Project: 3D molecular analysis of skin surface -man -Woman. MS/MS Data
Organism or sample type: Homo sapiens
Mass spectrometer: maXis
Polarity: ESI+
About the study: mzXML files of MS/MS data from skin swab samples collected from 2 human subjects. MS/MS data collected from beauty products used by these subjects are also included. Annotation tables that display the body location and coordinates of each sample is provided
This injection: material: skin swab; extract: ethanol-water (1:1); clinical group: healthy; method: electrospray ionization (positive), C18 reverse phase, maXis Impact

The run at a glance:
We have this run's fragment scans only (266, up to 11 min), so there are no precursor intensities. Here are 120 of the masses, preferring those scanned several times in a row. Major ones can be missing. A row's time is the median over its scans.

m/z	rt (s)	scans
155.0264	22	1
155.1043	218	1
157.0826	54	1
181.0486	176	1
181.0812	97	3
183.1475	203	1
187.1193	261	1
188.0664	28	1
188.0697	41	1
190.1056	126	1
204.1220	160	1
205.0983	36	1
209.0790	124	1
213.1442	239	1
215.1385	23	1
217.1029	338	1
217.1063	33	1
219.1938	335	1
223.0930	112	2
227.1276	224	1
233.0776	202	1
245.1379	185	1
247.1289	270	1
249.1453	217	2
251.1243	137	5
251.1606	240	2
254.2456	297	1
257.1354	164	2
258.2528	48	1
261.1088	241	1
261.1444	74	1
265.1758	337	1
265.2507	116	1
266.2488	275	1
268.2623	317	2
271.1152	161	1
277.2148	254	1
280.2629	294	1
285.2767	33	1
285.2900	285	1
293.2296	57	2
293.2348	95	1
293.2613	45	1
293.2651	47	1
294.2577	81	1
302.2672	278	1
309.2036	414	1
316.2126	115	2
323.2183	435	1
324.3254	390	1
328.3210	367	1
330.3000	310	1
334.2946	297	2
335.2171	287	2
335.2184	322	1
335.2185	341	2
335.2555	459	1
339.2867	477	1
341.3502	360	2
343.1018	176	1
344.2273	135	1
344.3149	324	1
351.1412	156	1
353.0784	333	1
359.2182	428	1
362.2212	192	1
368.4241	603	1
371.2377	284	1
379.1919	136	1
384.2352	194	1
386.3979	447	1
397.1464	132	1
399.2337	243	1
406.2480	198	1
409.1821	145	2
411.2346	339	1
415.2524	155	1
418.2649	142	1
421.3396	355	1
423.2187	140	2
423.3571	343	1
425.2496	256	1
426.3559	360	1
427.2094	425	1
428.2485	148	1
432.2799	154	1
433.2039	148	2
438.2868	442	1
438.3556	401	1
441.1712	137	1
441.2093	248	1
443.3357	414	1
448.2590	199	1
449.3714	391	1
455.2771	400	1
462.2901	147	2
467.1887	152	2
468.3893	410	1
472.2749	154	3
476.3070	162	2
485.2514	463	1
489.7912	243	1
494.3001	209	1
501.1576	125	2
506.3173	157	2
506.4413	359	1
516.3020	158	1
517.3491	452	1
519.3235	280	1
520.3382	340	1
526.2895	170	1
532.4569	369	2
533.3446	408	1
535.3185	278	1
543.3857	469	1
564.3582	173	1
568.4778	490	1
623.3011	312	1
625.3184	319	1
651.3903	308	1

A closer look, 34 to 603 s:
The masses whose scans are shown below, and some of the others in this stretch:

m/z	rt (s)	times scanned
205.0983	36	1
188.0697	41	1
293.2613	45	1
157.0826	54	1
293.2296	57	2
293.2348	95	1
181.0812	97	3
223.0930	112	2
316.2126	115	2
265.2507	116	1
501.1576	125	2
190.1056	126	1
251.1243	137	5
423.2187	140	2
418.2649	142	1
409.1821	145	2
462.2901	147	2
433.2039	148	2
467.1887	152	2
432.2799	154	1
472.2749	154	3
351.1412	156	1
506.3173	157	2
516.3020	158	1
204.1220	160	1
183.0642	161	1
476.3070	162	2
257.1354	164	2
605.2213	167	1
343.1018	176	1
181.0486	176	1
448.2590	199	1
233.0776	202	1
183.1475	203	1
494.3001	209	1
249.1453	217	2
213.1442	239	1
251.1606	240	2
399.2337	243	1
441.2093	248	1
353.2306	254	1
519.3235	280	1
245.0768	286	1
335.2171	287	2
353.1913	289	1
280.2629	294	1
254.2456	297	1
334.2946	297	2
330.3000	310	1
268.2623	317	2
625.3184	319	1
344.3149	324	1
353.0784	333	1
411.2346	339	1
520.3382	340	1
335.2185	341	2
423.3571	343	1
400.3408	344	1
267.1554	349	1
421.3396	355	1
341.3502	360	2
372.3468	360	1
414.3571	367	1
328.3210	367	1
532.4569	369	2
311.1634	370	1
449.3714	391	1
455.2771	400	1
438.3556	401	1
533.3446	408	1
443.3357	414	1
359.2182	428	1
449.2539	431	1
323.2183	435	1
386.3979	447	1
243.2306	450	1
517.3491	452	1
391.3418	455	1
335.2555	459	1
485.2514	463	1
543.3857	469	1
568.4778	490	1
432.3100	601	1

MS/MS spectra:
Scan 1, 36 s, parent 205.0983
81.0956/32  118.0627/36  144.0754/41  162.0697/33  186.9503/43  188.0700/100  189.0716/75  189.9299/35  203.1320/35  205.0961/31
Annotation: Ion formula probably C11H13N2O2+. Much of the strong signal is not assigned to this ion.

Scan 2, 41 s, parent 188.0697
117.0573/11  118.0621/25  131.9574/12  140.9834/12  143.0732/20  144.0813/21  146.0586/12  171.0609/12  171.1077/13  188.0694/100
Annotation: Losses from the precursor: C2H2O to 146.0586. Ion formula C11H10NO2+; adduct and structure open.

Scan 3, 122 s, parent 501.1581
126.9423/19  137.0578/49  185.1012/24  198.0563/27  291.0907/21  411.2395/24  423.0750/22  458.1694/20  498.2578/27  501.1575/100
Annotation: Ion formula probably C20H30NaO13+. Another ion of the same compound would help confirm this.

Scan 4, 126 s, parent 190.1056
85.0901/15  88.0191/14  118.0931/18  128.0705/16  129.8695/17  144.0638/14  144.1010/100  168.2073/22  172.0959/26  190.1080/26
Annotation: Losses from the precursor: H2O to 172.0959, CH2O2 to 144.1010, C2H6O to 144.0638. Ion formula probably C8H16NO4+. Confidence 0.79.

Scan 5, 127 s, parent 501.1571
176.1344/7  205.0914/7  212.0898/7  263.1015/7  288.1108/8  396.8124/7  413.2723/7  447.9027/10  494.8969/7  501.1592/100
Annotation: Ion formula probably C20H30NaO13+. Another ion of the same compound would help confirm this.

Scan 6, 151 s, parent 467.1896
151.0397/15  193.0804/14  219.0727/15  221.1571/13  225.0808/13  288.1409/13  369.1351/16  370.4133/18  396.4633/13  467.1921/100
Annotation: Ion formula probably C21H32NaO10+. Another ion of the same compound would help confirm this.

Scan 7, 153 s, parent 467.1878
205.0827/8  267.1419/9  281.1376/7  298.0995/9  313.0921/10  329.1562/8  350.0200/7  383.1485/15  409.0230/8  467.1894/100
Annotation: Ion formula probably C21H32NaO10+. Another ion of the same compound would help confirm this.

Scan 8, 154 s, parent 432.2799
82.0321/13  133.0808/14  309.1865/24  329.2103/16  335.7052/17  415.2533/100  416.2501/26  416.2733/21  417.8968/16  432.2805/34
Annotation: Losses from the precursor: NH3 to 415.2533. Ion formula C18H42NO10+; adduct and structure open. A better scan would help confirm this. Much of the strong signal is not assigned to this ion.

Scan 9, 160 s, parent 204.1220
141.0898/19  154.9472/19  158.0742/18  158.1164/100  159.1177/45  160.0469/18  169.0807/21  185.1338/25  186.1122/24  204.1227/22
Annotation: Losses from the precursor: H2O to 186.1122, CH2O2 to 158.1164. Ion formula probably C9H18NO4+. A better scan would help confirm this. Much of the strong signal is not assigned to this ion.

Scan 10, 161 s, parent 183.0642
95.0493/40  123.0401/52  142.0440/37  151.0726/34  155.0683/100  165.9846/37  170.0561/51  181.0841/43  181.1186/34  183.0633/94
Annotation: Losses from the precursor: CO to 155.0683. Ion formula probably C9H11O4+. A better scan would help confirm this. Much of the strong signal is not assigned to this ion.

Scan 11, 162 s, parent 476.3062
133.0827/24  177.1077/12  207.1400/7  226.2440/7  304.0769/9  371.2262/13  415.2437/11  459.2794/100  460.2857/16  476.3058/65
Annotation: Losses from the precursor: NH3 to 459.2794. Ion formula probably C20H46NO11+. Another ion of the same compound would help confirm this. Confidence 0.84.

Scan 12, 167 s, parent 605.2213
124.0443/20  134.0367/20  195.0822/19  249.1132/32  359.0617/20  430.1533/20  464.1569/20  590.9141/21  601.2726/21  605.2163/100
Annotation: Ion formula probably C28H38NaO13+. A better scan would help confirm this.

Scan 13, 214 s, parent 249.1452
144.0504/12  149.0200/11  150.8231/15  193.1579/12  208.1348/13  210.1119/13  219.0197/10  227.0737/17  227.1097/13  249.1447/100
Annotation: Ion formula probably C13H22NaO3+. Another ion of the same compound would help confirm this.

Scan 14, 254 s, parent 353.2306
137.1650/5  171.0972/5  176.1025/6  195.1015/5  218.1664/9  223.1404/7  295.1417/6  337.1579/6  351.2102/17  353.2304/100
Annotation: Ion formula probably C20H33O5+. A better scan would help confirm this.

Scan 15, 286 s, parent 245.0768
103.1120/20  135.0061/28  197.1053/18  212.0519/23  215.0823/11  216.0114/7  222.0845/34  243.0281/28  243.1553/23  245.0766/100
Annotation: Ion formula probably C12H14NaO4+. Another ion of the same compound would help confirm this.

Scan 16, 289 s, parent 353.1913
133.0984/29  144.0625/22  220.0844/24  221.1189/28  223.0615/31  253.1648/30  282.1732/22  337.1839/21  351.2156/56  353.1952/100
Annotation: Ion formula probably C17H30NaO6+. Another ion of the same compound would help confirm this.

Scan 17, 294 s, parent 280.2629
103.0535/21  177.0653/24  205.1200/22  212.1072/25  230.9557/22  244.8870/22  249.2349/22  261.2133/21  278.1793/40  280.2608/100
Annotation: Ion formula probably C18H34NO+. Another ion of the same compound would help confirm this. Much of the strong signal is not assigned to this ion.

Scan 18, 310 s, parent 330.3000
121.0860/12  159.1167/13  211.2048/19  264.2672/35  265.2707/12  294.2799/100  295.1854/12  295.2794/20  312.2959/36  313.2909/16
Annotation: Losses from the precursor: 2 H2O to 294.2799. Ion formula probably C19H40NO3+. Confidence 0.63.

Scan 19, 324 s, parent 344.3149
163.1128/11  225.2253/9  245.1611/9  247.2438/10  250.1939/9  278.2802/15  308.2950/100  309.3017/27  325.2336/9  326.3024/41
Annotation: Ion formula C20H42NO3+; adduct and structure open. Confidence 0.96.

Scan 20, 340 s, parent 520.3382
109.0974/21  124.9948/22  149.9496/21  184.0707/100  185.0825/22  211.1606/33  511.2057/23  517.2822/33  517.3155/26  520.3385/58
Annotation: Ion formula probably C26H51NO7P+. A better scan would help confirm this.

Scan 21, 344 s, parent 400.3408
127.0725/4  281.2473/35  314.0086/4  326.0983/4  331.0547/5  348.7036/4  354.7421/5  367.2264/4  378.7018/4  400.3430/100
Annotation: Ion formula probably C23H46NO4+.

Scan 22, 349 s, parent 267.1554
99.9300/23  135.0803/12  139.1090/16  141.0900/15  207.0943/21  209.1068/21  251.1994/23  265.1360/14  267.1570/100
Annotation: Ion formula probably C13H24NaO4+. Another ion of the same compound would help confirm this.

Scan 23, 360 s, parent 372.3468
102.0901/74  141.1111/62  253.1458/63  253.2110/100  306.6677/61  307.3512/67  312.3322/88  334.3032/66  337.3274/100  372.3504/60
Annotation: Ion formula probably C22H46NO3+. A better scan would help confirm this. Much of the strong signal is not assigned to this ion.

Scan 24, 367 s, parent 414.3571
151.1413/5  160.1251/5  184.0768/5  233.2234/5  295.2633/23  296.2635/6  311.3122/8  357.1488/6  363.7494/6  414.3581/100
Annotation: Ion formula probably C24H48NO4+.

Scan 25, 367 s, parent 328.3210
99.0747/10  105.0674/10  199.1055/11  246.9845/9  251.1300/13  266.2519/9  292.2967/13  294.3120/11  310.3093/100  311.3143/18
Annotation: Ion formula C20H42NO2+; adduct and structure open. Confidence 0.96.

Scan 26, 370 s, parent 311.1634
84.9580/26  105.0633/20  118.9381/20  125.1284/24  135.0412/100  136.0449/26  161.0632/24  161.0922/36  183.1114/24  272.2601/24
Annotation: Ion formula C20H23O3+; adduct and structure open. Much of the strong signal is not assigned to this ion.

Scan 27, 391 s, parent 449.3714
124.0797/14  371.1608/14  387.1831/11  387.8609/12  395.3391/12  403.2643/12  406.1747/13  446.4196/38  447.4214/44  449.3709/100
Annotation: Losses from the precursor: 3 H2O to 395.3391. Ion formula C25H50N2NaO3+; adduct and structure open. Another ion of the same compound would help confirm this. Much of the strong signal is not assigned to this ion.

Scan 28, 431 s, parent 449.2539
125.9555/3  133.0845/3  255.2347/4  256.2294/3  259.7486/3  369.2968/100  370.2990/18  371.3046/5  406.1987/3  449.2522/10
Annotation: Losses from the precursor: SO3 to 369.2968. Likely 2-[2-(2-tetradecoxyethoxy)ethoxy]ethyl hydrogen sulfate, CCCCCCCCCCCCCCOCCOCCOCCOS(=O)(=O)O or a close isomer (C20H42O7S, [M+Na]+). Confidence 0.74.

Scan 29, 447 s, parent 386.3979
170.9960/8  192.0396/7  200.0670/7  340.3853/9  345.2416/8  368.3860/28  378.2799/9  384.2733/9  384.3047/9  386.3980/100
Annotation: Losses from the precursor: H2O to 368.3860. Ion formula probably C24H52NO2+. A better scan would help confirm this.

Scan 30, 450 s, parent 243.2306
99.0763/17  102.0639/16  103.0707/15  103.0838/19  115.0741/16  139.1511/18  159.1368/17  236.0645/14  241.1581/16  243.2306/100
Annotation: Ion formula probably C15H31O2+. A better scan would help confirm this. Much of the strong signal is not assigned to this ion.

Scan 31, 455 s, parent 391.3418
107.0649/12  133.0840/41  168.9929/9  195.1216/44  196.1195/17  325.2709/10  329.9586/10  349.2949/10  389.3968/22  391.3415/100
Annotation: Losses from the precursor: C3H6 to 349.2949. Ion C22H47O5+, likely [M+H]+ of C22H46O5; structure open.

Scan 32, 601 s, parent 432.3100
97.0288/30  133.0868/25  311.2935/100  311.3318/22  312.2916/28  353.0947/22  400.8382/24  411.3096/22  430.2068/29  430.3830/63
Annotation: Ion formula probably C26H42NO4+. Much of the strong signal is not assigned to this ion.

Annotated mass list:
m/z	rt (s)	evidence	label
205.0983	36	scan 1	tentatively C11H13N2O2+ (the spectrum may be mixed)
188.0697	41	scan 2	probably C11H10NO2+
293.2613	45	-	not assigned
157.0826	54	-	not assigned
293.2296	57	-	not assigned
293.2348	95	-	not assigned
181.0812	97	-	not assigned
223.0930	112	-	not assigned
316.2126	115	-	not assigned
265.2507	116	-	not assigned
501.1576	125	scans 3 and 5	tentatively C20H30NaO13+
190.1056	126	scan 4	tentatively C8H16NO4+
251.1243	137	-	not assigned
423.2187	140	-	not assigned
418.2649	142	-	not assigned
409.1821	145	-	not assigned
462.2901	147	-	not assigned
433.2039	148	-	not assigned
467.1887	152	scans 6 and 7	tentatively C21H32NaO10+
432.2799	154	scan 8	probably C18H42NO10+ (the spectrum may be mixed)
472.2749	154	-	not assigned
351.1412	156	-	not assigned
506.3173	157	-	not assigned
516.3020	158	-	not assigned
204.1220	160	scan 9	tentatively C9H18NO4+ (the spectrum may be mixed)
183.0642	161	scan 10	tentatively C9H11O4+ (the spectrum may be mixed)
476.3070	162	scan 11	tentatively C20H46NO11+
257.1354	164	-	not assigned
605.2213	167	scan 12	tentatively C28H38NaO13+
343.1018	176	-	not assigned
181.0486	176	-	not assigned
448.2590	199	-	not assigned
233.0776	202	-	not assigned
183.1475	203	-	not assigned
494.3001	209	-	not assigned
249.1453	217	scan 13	tentatively C13H22NaO3+
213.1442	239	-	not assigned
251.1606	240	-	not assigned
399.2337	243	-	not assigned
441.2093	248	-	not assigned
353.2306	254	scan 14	tentatively C20H33O5+
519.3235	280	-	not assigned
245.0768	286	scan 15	tentatively C12H14NaO4+
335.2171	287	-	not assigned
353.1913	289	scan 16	tentatively C17H30NaO6+
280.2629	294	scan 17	tentatively C18H34NO+ (the spectrum may be mixed)
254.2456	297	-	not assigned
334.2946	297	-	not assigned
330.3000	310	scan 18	tentatively C19H40NO3+
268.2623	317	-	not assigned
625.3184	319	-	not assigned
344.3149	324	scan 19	C20H42NO3+
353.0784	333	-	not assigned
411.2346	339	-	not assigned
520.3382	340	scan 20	tentatively C26H51NO7P+
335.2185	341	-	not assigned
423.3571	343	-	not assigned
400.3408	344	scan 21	tentatively C23H46NO4+
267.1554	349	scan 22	tentatively C13H24NaO4+
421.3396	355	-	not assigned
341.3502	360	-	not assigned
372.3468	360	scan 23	tentatively C22H46NO3+ (the spectrum may be mixed)
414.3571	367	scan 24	tentatively C24H48NO4+
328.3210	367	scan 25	C20H42NO2+
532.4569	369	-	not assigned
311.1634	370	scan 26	probably C20H23O3+ (the spectrum may be mixed)
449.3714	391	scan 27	probably C25H50N2NaO3+ (the spectrum may be mixed)
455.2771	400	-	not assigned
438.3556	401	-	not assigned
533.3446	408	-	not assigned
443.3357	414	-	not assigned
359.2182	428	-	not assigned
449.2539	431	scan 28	likely 2-[2-(2-tetradecoxyethoxy)ethoxy]ethyl hydrogen sulfate or an isomer, C20H42O7S [M+Na]+, usually a lab contaminant
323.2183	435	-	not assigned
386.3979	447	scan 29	tentatively C24H52NO2+
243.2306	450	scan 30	tentatively C15H31O2+ (the spectrum may be mixed)
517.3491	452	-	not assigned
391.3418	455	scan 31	probably C22H46O5 [M+H]+
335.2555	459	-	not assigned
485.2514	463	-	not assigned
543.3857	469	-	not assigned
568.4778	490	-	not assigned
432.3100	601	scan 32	tentatively C26H42NO4+ (the spectrum may be mixed)